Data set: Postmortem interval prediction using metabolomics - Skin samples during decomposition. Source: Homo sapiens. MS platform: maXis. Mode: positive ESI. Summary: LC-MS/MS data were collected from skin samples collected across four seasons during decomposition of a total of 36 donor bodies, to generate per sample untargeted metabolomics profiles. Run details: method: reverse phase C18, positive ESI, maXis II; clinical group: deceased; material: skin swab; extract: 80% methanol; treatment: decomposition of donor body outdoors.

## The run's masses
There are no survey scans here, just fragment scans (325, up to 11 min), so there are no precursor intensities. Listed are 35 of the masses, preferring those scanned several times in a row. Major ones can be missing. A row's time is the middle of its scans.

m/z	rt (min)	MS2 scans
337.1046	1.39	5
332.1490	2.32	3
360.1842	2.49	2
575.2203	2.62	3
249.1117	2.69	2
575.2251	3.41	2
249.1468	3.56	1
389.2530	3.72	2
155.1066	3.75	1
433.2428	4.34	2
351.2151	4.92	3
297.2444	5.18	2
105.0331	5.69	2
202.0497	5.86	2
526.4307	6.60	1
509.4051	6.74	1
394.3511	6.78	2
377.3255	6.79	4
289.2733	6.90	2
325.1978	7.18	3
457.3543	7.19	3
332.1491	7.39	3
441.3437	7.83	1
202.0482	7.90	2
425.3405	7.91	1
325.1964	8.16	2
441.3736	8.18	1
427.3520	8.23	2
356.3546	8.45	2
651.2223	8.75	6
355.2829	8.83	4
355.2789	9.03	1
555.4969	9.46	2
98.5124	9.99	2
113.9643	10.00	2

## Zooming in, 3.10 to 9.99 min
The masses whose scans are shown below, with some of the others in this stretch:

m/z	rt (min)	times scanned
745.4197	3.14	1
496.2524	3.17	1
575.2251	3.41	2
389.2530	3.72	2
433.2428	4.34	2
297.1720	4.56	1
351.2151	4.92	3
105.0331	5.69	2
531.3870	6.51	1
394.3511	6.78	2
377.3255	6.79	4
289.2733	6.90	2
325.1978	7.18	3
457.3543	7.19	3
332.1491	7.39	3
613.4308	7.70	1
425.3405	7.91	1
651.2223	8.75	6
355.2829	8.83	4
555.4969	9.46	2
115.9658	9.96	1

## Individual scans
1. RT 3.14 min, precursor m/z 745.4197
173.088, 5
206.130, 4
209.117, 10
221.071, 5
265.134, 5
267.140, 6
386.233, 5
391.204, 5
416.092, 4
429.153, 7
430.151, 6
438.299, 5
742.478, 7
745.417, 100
Ion formula probably C32H66NaO17+. Another ion of the same compound would help confirm this.

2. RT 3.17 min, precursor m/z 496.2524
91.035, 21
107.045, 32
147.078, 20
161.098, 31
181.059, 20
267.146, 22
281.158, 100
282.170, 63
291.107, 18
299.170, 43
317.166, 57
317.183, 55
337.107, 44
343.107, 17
Ion formula probably C25H38NO9+.
Peak formulas, by exact mass: 161.098 C11H13O+; 267.146 C11H23O7+; 281.158 C12H25O7+; 282.170 C15H24NO4+; 291.107 C12H19O8+; 299.170 C12H27O8+

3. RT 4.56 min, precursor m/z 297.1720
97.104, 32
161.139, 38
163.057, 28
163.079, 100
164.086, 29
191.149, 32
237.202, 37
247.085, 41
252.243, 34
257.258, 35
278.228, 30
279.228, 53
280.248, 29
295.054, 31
Fragments with one fitting formula: 161.139 C6H17N4O+. Formula: undetermined. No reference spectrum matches.

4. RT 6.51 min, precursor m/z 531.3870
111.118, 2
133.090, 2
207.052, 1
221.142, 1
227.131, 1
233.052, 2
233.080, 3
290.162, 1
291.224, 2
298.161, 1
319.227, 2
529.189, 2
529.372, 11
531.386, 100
Ion formula probably C27H56NaO8+. Another ion of the same compound would help confirm this.

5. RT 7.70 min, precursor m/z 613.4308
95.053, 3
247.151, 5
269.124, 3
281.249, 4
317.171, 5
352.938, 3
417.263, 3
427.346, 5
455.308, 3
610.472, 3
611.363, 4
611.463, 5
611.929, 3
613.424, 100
Ion formula probably C32H62NaO9+. Another ion of the same compound would help confirm this.

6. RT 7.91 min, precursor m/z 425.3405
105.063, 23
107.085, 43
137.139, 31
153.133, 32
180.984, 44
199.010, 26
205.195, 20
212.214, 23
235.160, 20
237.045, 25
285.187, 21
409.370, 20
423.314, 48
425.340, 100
Ion formula probably C29H45O2+. Some main peaks are unassigned, so the spectrum may be mixed.

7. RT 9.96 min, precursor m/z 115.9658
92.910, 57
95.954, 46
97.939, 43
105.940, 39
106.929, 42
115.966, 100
Reads as inorganic or metal-containing ion. This scan alone may not settle the call.

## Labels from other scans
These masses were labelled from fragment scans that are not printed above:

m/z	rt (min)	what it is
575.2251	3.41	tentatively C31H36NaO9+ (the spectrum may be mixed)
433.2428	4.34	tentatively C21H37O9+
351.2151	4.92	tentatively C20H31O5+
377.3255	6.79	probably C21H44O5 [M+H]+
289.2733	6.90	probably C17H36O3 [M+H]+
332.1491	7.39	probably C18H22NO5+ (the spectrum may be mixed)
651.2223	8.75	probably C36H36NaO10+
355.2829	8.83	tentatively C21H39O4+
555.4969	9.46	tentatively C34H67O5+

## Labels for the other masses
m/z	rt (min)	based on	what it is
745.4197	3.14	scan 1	tentatively C32H66NaO17+
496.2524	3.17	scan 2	tentatively C25H38NO9+
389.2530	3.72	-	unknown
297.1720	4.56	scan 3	unknown
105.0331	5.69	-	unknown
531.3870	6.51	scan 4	tentatively C27H56NaO8+
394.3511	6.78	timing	probably [M+NH4]+ of the molecule that gives 377.3255 (C21H44O5)
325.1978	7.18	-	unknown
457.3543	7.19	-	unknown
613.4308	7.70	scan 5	tentatively C32H62NaO9+
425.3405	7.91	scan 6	tentatively C29H45O2+ (the spectrum may be mixed)
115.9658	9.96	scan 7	probably an inorganic or metal-containing ion

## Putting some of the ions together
- At 6.79 min, 2 masses probably come from one molecule, C21H44O5: 377.3255 [M+H]+ and 394.3511 [M+NH4]+.